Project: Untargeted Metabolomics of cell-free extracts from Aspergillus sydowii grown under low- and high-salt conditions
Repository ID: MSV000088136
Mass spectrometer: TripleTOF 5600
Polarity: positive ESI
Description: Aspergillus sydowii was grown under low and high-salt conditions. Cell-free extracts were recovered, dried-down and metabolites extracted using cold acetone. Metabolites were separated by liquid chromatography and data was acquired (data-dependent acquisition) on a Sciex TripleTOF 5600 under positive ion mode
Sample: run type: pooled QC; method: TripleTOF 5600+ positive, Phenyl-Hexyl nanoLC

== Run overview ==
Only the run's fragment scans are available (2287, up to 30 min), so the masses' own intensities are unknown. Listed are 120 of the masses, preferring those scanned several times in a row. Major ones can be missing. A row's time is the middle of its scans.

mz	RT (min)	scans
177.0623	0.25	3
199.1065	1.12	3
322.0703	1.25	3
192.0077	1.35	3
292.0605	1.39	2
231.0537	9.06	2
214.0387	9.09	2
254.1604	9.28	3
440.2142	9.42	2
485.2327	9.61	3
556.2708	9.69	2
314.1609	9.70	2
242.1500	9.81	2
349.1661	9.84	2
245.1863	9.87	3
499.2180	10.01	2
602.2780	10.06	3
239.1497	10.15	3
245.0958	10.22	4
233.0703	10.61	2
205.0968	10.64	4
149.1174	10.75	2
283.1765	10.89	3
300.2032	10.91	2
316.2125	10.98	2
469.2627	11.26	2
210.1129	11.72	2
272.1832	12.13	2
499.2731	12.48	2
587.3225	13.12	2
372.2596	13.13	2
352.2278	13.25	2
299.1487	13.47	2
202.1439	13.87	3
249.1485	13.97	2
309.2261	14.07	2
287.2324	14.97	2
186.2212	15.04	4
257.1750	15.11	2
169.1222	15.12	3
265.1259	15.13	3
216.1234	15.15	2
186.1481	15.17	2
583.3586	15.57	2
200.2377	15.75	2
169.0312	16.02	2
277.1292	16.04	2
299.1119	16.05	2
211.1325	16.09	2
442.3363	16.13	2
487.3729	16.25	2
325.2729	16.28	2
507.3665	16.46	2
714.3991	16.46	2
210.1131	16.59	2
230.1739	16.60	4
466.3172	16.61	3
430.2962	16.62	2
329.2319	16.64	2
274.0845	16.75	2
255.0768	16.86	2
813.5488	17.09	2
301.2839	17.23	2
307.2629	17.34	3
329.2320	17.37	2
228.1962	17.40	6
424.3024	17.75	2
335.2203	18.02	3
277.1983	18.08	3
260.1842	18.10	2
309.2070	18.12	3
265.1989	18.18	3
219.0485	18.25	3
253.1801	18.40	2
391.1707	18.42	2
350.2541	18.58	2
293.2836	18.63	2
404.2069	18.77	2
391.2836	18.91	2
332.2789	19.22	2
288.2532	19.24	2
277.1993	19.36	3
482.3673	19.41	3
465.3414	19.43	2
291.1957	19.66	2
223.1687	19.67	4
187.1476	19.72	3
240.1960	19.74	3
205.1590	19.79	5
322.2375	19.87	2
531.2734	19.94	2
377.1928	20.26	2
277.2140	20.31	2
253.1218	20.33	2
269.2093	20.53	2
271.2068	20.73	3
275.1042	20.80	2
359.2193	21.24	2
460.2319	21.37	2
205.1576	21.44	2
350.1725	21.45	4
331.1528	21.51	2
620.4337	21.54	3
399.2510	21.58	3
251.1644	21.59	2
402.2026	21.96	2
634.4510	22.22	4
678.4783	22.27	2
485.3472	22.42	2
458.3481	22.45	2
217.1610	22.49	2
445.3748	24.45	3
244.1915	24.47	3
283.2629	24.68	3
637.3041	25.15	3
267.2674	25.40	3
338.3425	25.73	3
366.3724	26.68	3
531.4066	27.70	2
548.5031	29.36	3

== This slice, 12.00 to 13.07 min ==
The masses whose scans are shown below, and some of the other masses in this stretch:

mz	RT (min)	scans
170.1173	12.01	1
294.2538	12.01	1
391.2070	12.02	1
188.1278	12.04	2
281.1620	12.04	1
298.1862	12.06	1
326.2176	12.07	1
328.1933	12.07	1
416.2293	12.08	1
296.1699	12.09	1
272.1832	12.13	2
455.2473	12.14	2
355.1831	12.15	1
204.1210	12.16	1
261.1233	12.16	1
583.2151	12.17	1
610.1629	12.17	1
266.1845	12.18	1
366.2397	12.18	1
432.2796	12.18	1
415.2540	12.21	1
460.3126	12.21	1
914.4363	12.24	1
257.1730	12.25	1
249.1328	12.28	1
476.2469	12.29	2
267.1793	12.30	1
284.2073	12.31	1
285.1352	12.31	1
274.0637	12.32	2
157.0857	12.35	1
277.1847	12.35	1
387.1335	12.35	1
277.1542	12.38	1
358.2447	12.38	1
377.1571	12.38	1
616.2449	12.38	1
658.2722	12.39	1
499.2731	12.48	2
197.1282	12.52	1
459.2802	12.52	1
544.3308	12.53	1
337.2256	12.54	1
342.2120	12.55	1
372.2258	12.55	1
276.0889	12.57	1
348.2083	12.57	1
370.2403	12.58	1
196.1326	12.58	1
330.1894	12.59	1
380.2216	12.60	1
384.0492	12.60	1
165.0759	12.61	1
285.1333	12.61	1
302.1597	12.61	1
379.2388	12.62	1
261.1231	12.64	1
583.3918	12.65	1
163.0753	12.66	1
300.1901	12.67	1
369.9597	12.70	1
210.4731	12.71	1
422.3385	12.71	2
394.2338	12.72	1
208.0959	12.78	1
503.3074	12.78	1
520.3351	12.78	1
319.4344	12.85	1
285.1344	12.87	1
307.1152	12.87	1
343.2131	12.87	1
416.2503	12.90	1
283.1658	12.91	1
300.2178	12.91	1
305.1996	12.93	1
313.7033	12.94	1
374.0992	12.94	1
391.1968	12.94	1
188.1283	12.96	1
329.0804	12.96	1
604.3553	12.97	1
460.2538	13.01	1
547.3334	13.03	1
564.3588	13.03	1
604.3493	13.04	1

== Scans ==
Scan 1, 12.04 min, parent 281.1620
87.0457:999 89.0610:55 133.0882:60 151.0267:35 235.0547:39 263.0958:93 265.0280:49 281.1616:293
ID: Best ion formula, uncertain: C12H25O7+. This ion alone may not settle the call. (p = 0.57).
Fragment ions: m/z 281.1616 C12H25O7+ precursor; m/z 89.0610 C4H9O2+; m/z 87.0457 C4H7O2+

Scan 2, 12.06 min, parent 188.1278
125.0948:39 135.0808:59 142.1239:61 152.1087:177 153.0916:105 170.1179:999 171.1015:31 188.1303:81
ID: Likely formula C9H17NO3 ([M+H]+, ion C9H18NO3+). (p = 0.98).
Fragment ions: m/z 188.1303 C9H18NO3+ precursor; m/z 170.1179 C9H16NO2+ (loss of H2O); m/z 153.0916 C9H13O2+ (loss of H2O + NH3); m/z 152.1087 C9H14NO+ (loss of 2 H2O); m/z 142.1239 C8H16NO+ (loss of CH2O2); m/z 135.0808 C9H11O+ (loss of 2 H2O + NH3)
Chance of each structure for C9H17NO3 [M+H]+: 8-amino-7-oxononanoic acid, CC(N)C(=O)CCCCCC(=O)O: 0.28; none of these: 0.72

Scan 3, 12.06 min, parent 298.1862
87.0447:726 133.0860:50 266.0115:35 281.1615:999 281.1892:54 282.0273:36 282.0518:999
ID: Likely formula C12H24O7 ([M+NH4]+, ion C12H28NO7+). (p = 0.99).
Fragment ions: m/z 281.1615 C12H25O7+ (loss of NH3); m/z 133.0860 C6H13O3+; m/z 87.0447 C4H7O2+
Chance of each structure for C12H24O7 [M+NH4]+: CC(=O)OCCOCCOCCOCCOCCO (in silico): 0.14; O=CCOCCOCCOCCOCCOCCO: 0.10; none of these: 0.76

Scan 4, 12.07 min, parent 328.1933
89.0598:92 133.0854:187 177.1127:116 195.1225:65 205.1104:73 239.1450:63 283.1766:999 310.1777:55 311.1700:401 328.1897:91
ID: [M+NH4]+ of C13H26O8; best candidate, uncertain: O=COCCOCCOCCOCCOCCOCCO. (p = 0.66).
Fragment ions: m/z 311.1700 C13H27O8+ (loss of NH3); m/z 283.1766 C12H27O7+ (loss of CH3NO); m/z 195.1225 C8H19O5+; m/z 177.1127 C8H17O4+; m/z 133.0854 C6H13O3+; m/z 89.0598 C4H9O2+
Chance of each structure for C13H26O8 [M+NH4]+: O=COCCOCCOCCOCCOCCOCCO: 0.66; none of these: 0.34

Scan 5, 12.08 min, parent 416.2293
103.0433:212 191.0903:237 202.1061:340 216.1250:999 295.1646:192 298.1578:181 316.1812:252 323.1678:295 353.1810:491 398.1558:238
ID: Best ion formula, uncertain: C20H34NO8+. This scan alone may not settle the call.

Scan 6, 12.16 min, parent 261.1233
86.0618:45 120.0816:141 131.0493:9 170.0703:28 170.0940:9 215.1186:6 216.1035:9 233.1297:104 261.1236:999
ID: Composition C14H17N2O3+; not identified further. (p = 1.00). Likely class: Carboxylic acids and derivatives.
Fragment ions: m/z 261.1236 C14H17N2O3+ precursor; m/z 233.1297 C13H17N2O2+ (loss of CO); m/z 216.1035 C13H14NO2+ (loss of CH3NO); m/z 215.1186 C13H15N2O+ (loss of CH2O2); m/z 131.0493 C9H7O+; m/z 120.0816 C8H10N+; m/z 86.0618 C4H8NO+

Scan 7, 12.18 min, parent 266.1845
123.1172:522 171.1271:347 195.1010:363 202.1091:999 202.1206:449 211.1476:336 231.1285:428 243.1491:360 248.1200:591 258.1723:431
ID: No formula scored well. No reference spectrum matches.

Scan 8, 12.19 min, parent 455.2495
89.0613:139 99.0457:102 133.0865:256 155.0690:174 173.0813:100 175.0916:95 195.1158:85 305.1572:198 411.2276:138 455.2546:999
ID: Best ion formula, uncertain: C20H39O11+. This scan alone may not settle the call.

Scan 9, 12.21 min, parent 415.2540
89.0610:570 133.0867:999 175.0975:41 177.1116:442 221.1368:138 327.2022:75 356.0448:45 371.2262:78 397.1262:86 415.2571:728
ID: Level 2: Nonaethylene glycol | C18H38O10 | [M+H]+ | OCCOCCOCCOCCOCCOCCOCCOCCOCCO A positional isomer or stereoisomer could give the same spectrum.
Fragment ions: m/z 415.2571 C18H39O10+ precursor; m/z 371.2262 C16H35O9+ (loss of C2H4O); m/z 327.2022 C14H31O8+ (loss of C4H8O2); m/z 177.1116 C8H17O4+; m/z 175.0975 C8H15O4+; m/z 133.0867 C6H13O3+; m/z 89.0610 C4H9O2+

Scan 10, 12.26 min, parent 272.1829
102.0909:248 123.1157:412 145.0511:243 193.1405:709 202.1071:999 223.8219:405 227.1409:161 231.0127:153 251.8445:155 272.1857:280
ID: No formula scored well. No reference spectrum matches.

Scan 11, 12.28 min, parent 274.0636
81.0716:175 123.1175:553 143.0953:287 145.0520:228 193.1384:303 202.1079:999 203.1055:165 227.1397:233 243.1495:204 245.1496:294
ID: By mass alone: 81.0716 C6H9+. No formula scored well. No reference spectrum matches.

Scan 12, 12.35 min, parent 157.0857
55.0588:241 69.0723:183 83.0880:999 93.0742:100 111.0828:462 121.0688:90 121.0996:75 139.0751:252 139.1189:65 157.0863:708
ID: Composition C8H13O3+; not identified further. This ion alone may not settle the call. Much of the strong signal is not assigned to this ion.

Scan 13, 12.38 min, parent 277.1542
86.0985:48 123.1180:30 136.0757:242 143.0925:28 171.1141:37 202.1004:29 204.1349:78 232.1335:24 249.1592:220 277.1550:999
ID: Composition C15H21N2O3+; not identified further. (p = 1.00).
Fragment ions: m/z 277.1550 C15H21N2O3+ precursor; m/z 249.1592 C14H21N2O2+ (loss of CO); m/z 232.1335 C14H18NO2+ (loss of CH3NO); m/z 171.1141 C8H15N2O2+; m/z 136.0757 C8H10NO+; m/z 123.1180 C9H15+

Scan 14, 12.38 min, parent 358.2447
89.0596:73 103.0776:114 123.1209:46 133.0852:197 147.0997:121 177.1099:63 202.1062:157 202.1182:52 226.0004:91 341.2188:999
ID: Likely formula C15H32O8 ([M+NH4]+, ion C15H36NO8+). (p = 0.91). Likely class: Organooxygen compounds. This scan alone may not settle the call.
Fragment ions: m/z 341.2188 C15H33O8+ (loss of NH3); m/z 133.0852 C6H13O3+; m/z 89.0596 C4H9O2+
Chance of each structure for C15H32O8 [M+NH4]+: COCCOCCOCCOCCOCCOCCOCCO: 0.40; OCCCOCCOCCOCCOCCOCCOCCO: 0.22; CC(O)COCCOCCOCCOCCOCCOCCO: 0.03; none of these: 0.35

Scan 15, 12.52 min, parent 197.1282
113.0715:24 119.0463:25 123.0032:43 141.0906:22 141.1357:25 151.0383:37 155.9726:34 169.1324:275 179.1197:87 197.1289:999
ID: Best ion formula, uncertain: C10H17N2O2+.

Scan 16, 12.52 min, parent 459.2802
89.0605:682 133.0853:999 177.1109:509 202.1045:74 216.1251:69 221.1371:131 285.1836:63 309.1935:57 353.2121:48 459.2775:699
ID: [M+H]+ of C20H42O11, probably decaethylene glycol, OCCOCCOCCOCCOCCOCCOCCOCCOCCOCCO. (p = 0.85).
Fragment ions: m/z 459.2775 C20H43O11+ precursor; m/z 309.1935 C14H29O7+; m/z 221.1371 C10H21O5+; m/z 133.0853 C6H13O3+; m/z 89.0605 C4H9O2+
Chance of each structure for C20H42O11 [M+H]+: decaethylene glycol, OCCOCCOCCOCCOCCOCCOCCOCCOCCOCCO: 0.85; none of these: 0.15

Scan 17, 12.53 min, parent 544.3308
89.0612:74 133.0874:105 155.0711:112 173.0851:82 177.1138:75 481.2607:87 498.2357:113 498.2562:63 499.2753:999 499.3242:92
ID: Best ion formula, uncertain: C24H50NO12+. This ion alone may not settle the call. (p = 0.60).
Fragment ions: m/z 499.2753 C22H43O12+ (loss of C2H7N); m/z 177.1138 C8H17O4+; m/z 155.0711 C8H11O3+; m/z 133.0874 C6H13O3+; m/z 89.0612 C4H9O2+

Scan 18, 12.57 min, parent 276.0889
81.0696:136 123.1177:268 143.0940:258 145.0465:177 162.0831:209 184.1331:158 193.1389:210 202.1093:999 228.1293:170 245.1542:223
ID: By mass alone: 123.1177 C9H15+. Candidate ion formulas, none certain: C11H18NO5S+ 0.16. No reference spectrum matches.

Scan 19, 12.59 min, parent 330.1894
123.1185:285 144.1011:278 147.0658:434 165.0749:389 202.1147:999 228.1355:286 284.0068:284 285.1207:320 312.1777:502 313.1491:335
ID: Precursor loses H2O to 312.1777. By mass alone: 123.1185 C9H15+. No formula scored well. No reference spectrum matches.

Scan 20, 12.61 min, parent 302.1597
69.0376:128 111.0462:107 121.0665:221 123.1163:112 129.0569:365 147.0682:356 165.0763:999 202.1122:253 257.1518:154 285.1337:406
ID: Composition C14H24NO6+; not identified further. (p = 0.98).
Fragment ions: m/z 285.1337 C14H21O6+ (loss of NH3); m/z 165.0763 C6H13O5+; m/z 123.1163 C9H15+; m/z 121.0665 C8H9O+

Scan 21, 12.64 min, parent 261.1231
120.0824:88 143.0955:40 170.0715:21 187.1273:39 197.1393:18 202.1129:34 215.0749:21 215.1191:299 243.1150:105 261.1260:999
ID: Likely formula C14H16N2O3 ([M+H]+, ion C14H17N2O3+). (p = 0.81).
Fragment ions: m/z 261.1260 C14H17N2O3+ precursor; m/z 243.1150 C14H15N2O2+ (loss of H2O); m/z 215.1191 C13H15N2O+ (loss of CH2O2); m/z 120.0824 C8H10N+
Chance of each structure for C14H16N2O3 [M+H]+: O=C(NC(Cc1ccccc1)C(=O)O)C1=NCCC1 (in silico): 0.07; C#CCNCC(=O)NC(Cc1ccccc1)C(=O)O: 0.07; none of these: 0.86

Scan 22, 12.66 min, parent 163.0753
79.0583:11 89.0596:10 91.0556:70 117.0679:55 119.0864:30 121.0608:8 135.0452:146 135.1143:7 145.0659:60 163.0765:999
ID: Composition C10H11O2+; not identified further. (p = 1.00).
Fragment ions: m/z 163.0765 C10H11O2+ precursor; m/z 145.0659 C10H9O+ (loss of H2O); m/z 135.0452 C8H7O2+ (loss of C2H4); m/z 119.0864 C9H11+ (loss of CO2); m/z 91.0556 C7H7+ (loss of C3H4O2)

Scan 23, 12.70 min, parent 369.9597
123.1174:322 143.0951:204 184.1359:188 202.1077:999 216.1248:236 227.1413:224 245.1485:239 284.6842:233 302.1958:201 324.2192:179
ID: By mass alone: 123.1174 C9H15+. No formula scored well. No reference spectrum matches.

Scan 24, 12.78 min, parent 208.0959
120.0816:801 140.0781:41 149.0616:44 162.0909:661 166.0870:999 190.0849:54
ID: Level 2: N-acetylphenylalanine | C11H13NO3 | [M+H]+ | CC(=O)NC(Cc1ccccc1)C(=O)O Stereochemistry is not determined.
Fragment ions: m/z 166.0870 C9H12NO2+ (loss of C2H2O); m/z 162.0909 C10H12NO+ (loss of CH2O2); m/z 149.0616 C9H9O2+ (loss of C2H5NO); m/z 120.0816 C8H10N+ phenylalanine immonium

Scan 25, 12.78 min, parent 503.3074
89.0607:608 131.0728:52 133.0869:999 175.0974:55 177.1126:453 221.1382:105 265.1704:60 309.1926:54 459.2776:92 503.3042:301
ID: [M+H]+ of undecaethylene glycol (C22H46O12); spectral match. OCCOCCOCCOCCOCCOCCOCCOCCOCCOCCOCCO.
Fragment ions: m/z 503.3042 C22H47O12+ precursor; m/z 221.1382 C10H21O5+; m/z 177.1126 C8H17O4+; m/z 175.0974 C8H15O4+; m/z 133.0869 C6H13O3+; m/z 89.0607 C4H9O2+

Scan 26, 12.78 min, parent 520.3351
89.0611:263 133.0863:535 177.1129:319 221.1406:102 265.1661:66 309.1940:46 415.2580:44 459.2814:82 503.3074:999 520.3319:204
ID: Elutes with scan 25, and the two masses fit one molecule, C22H46O12, as [M+H]+ there and [M+NH4]+ here. [M+NH4]+ of C22H46O12, probably undecaethylene glycol, OCCOCCOCCOCCOCCOCCOCCOCCOCCOCCOCCO. (p = 0.85).
Fragment ions: m/z 520.3319 C22H50NO12+ precursor; m/z 503.3074 C22H47O12+ (loss of NH3); m/z 459.2814 C20H43O11+ (loss of C2H7NO); m/z 265.1661 C12H25O6+; m/z 221.1406 C10H21O5+; m/z 177.1129 C8H17O4+; m/z 133.0863 C6H13O3+; m/z 89.0611 C4H9O2+
Chance of each structure for C22H46O12 [M+NH4]+: undecaethylene glycol, OCCOCCOCCOCCOCCOCCOCCOCCOCCOCCOCCO: 0.85; none of these: 0.15

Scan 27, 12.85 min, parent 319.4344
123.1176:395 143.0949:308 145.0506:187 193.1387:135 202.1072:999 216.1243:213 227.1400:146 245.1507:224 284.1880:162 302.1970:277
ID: No formula scored well. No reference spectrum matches.

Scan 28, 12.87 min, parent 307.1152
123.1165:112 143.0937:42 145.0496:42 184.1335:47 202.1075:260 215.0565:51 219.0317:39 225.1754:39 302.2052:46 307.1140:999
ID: No formula scored well. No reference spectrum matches.

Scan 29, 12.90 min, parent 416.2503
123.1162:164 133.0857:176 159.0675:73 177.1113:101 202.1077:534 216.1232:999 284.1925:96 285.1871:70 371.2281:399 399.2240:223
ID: Precursor loses NH3 to 399.2240, CH3NO to 371.2281. No formula scored well. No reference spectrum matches.

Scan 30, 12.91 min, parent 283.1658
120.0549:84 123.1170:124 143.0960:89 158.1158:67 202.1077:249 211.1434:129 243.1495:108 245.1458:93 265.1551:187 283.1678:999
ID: Precursor loses H2O to 265.1551. Candidate ion formulas, none certain: C14H23N2O4+ 0.91. If right, neutral C14H22N2O4, [M+H]+. Assuming C14H23N2O4+: peaks explained: 265.1551 C14H21N2O3+, 211.1434 C11H19N2O2+, 202.1077 C9H16NO4+, 123.1170 C9H15+. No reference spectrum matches.

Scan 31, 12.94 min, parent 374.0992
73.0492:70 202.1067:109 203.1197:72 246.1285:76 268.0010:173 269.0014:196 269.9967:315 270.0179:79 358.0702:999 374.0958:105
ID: Candidate ion formulas, none certain: C15H18F2N3O4S+ 0.54. If right, neutral C15H17F2N3O4S, [M+H]+. Assuming C15H18F2N3O4S+: fragment formulas: 358.0702 C14H14F2N3O4S+, 270.0179 C10H6F2N3O2S+, 269.9967 C9H5FN3O4S+, 269.0014 C10H6FN2O4S+, 246.1285 C12H18F2NO2+. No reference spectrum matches.

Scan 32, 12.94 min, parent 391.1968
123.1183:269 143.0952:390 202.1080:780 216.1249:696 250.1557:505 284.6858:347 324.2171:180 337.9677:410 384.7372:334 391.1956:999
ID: By mass alone: 123.1183 C9H15+. No formula scored well. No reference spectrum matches.

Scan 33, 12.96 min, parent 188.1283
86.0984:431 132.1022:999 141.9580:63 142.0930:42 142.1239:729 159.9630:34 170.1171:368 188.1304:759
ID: Likely formula C9H17NO3 ([M+H]+, ion C9H18NO3+). (p = 0.99).
Fragment ions: m/z 188.1304 C9H18NO3+ precursor; m/z 170.1171 C9H16NO2+ (loss of H2O); m/z 142.1239 C8H16NO+ (loss of CH2O2); m/z 132.1022 C6H14NO2+ (loss of C3H4O); m/z 86.0984 C5H12N+

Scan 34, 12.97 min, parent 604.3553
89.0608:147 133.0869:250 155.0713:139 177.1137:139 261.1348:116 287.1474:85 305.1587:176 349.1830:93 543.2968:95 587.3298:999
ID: Likely formula C26H50O14 ([M+NH4]+, ion C26H54NO14+). (p = 0.95).
Fragment ions: m/z 587.3298 C26H51O14+ (loss of NH3); m/z 305.1587 C14H25O7+; m/z 287.1474 C14H23O6+; m/z 261.1348 C12H21O6+; m/z 177.1137 C8H17O4+; m/z 155.0713 C8H11O3+; m/z 133.0869 C6H13O3+; m/z 89.0608 C4H9O2+

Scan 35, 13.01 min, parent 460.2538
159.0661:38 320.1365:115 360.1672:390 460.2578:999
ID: Candidate ion formulas, none certain: C22H38NO9+ 0.55. Assuming C22H38NO9+: assigned ions: 360.1672 C16H26NO8+, 320.1365 C13H22NO8+, 159.0661 C7H11O4+. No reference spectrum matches.

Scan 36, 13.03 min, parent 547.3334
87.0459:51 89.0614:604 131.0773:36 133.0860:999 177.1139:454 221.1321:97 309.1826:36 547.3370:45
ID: [M+H]+ of C24H50O13, probably dodecaethylene glycol, OCCOCCOCCOCCOCCOCCOCCOCCOCCOCCOCCOCCO. (p = 0.82).
Fragment ions: m/z 547.3370 C24H51O13+ precursor; m/z 221.1321 C17H17+; m/z 177.1139 C8H17O4+; m/z 133.0860 C6H13O3+; m/z 89.0614 C4H9O2+; m/z 87.0459 C4H7O2+
Chance of each structure for C24H50O13 [M+H]+: dodecaethylene glycol, OCCOCCOCCOCCOCCOCCOCCOCCOCCOCCOCCOCCO: 0.82; none of these: 0.18

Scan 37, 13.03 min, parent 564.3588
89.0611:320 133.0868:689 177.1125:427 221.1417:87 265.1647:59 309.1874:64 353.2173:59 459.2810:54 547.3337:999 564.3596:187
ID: Elutes with scan 36, and the two masses fit one molecule, C24H50O13, as [M+H]+ there and [M+NH4]+ here. [M+NH4]+ of C24H50O13. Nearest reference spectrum dodecaethylene glycol, OCCOCCOCCOCCOCCOCCOCCOCCOCCOCCOCCOCCO; the fit is partial, so an isomer is as likely.
Fragment ions: m/z 564.3596 C24H54NO13+ precursor; m/z 547.3337 C24H51O13+ (loss of NH3); m/z 309.1874 C21H25O2+; m/z 265.1647 C12H25O6+; m/z 177.1125 C8H17O4+; m/z 133.0868 C6H13O3+; m/z 89.0611 C4H9O2+

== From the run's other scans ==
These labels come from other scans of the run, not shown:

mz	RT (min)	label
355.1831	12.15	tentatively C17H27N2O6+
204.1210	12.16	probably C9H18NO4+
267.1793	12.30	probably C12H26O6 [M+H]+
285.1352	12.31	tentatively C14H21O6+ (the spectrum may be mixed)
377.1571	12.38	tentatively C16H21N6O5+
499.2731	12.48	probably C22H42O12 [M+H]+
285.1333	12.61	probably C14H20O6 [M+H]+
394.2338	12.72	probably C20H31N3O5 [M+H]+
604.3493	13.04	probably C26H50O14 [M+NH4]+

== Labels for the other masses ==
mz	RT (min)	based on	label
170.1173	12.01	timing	probably [M+H-H2O]+ of the molecule that gives 188.1278 (C9H17NO3)
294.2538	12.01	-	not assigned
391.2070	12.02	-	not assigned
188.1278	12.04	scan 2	probably C9H17NO3 [M+H]+
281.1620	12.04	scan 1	tentatively C12H25O7+
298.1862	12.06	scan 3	probably C12H24O7 [M+NH4]+
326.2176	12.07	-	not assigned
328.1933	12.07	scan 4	tentatively O=COCCOCCOCCOCCOCCOCCO, C13H26O8 [M+NH4]+, usually a lab contaminant
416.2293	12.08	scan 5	tentatively C20H34NO8+
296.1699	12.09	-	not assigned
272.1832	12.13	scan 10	not assigned
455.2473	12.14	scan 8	tentatively C20H39O11+
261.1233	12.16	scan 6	C14H17N2O3+
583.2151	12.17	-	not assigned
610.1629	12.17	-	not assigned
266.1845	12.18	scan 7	not assigned
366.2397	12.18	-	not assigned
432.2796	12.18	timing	probably [M+NH4]+ of the molecule that gives 415.2540 (putatively Nonaethylene glycol), usually a lab contaminant
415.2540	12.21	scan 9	putatively Nonaethylene glycol, C18H38O10 [M+H]+, usually a lab contaminant
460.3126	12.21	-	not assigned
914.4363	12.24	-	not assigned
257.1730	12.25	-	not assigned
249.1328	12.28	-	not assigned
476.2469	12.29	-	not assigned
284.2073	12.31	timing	probably [M+NH4]+ of the molecule that gives 267.1793 (C12H26O6)
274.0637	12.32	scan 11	not assigned
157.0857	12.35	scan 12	probably C8H13O3+ (the spectrum may be mixed)
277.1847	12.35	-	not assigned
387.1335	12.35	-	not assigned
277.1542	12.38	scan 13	C15H21N2O3+
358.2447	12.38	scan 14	probably C15H32O8 [M+NH4]+
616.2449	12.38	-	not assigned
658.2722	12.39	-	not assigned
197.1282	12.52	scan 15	tentatively C10H17N2O2+
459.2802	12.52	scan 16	likely decaethylene glycol, C20H42O11 [M+H]+, usually a lab contaminant
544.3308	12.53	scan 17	tentatively C24H50NO12+
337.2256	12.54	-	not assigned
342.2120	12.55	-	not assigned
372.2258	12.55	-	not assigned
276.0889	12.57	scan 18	not assigned
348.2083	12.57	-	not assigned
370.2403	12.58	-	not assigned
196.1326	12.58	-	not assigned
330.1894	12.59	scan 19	not assigned
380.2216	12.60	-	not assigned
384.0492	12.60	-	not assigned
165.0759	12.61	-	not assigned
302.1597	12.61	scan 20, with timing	probably [M+NH4]+ of the molecule that gives 285.1333 (C14H20O6)
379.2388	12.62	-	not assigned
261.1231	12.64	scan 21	probably C14H16N2O3 [M+H]+
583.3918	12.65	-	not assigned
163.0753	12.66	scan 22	C10H11O2+
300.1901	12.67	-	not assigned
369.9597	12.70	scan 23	not assigned
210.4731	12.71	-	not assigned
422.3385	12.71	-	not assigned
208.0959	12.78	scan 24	putatively N-acetylphenylalanine, C11H13NO3 [M+H]+
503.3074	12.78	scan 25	putatively undecaethylene glycol, C22H46O12 [M+H]+, usually a lab contaminant
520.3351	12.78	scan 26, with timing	probably [M+NH4]+ of the molecule that gives 503.3074 (putatively undecaethylene glycol), usually a lab contaminant
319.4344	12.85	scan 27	not assigned
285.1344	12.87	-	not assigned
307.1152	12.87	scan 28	not assigned
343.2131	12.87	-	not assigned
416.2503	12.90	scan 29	not assigned
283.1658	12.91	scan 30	not assigned
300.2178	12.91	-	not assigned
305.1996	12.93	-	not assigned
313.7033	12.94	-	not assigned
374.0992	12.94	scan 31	not assigned
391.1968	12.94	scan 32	not assigned
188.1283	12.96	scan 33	probably C9H17NO3 [M+H]+
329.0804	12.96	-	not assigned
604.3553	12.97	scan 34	probably C26H50O14 [M+NH4]+
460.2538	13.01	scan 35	not assigned
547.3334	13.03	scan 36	likely dodecaethylene glycol, C24H50O13 [M+H]+, usually a lab contaminant
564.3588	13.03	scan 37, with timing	probably [M+NH4]+ of the molecule that gives 547.3334 (likely dodecaethylene glycol), usually a lab contaminant

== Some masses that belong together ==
- At 12.04 min, 2 masses probably come from one molecule, C9H17NO3: 188.1278 [M+H]+ and 170.1173 [M+H-H2O]+.
- At 12.21 min, 2 masses probably come from one molecule, putatively Nonaethylene glycol (C18H38O10), usually a lab contaminant: 415.2540 [M+H]+ and 432.2796 [M+NH4]+.
- At 12.30 min, 2 masses probably come from one molecule, C12H26O6: 267.1793 [M+H]+ and 284.2073 [M+NH4]+.
- At 12.61 min, 2 masses probably come from one molecule, C14H20O6: 285.1333 [M+H]+ and 302.1597 [M+NH4]+.
- At 12.78 min, 2 masses probably come from one molecule, putatively undecaethylene glycol (C22H46O12), usually a lab contaminant: 503.3074 [M+H]+ and 520.3351 [M+NH4]+.
- At 13.03 min, 2 masses probably come from one molecule, likely dodecaethylene glycol (C24H50O13), usually a lab contaminant: 547.3334 [M+H]+ and 564.3588 [M+NH4]+.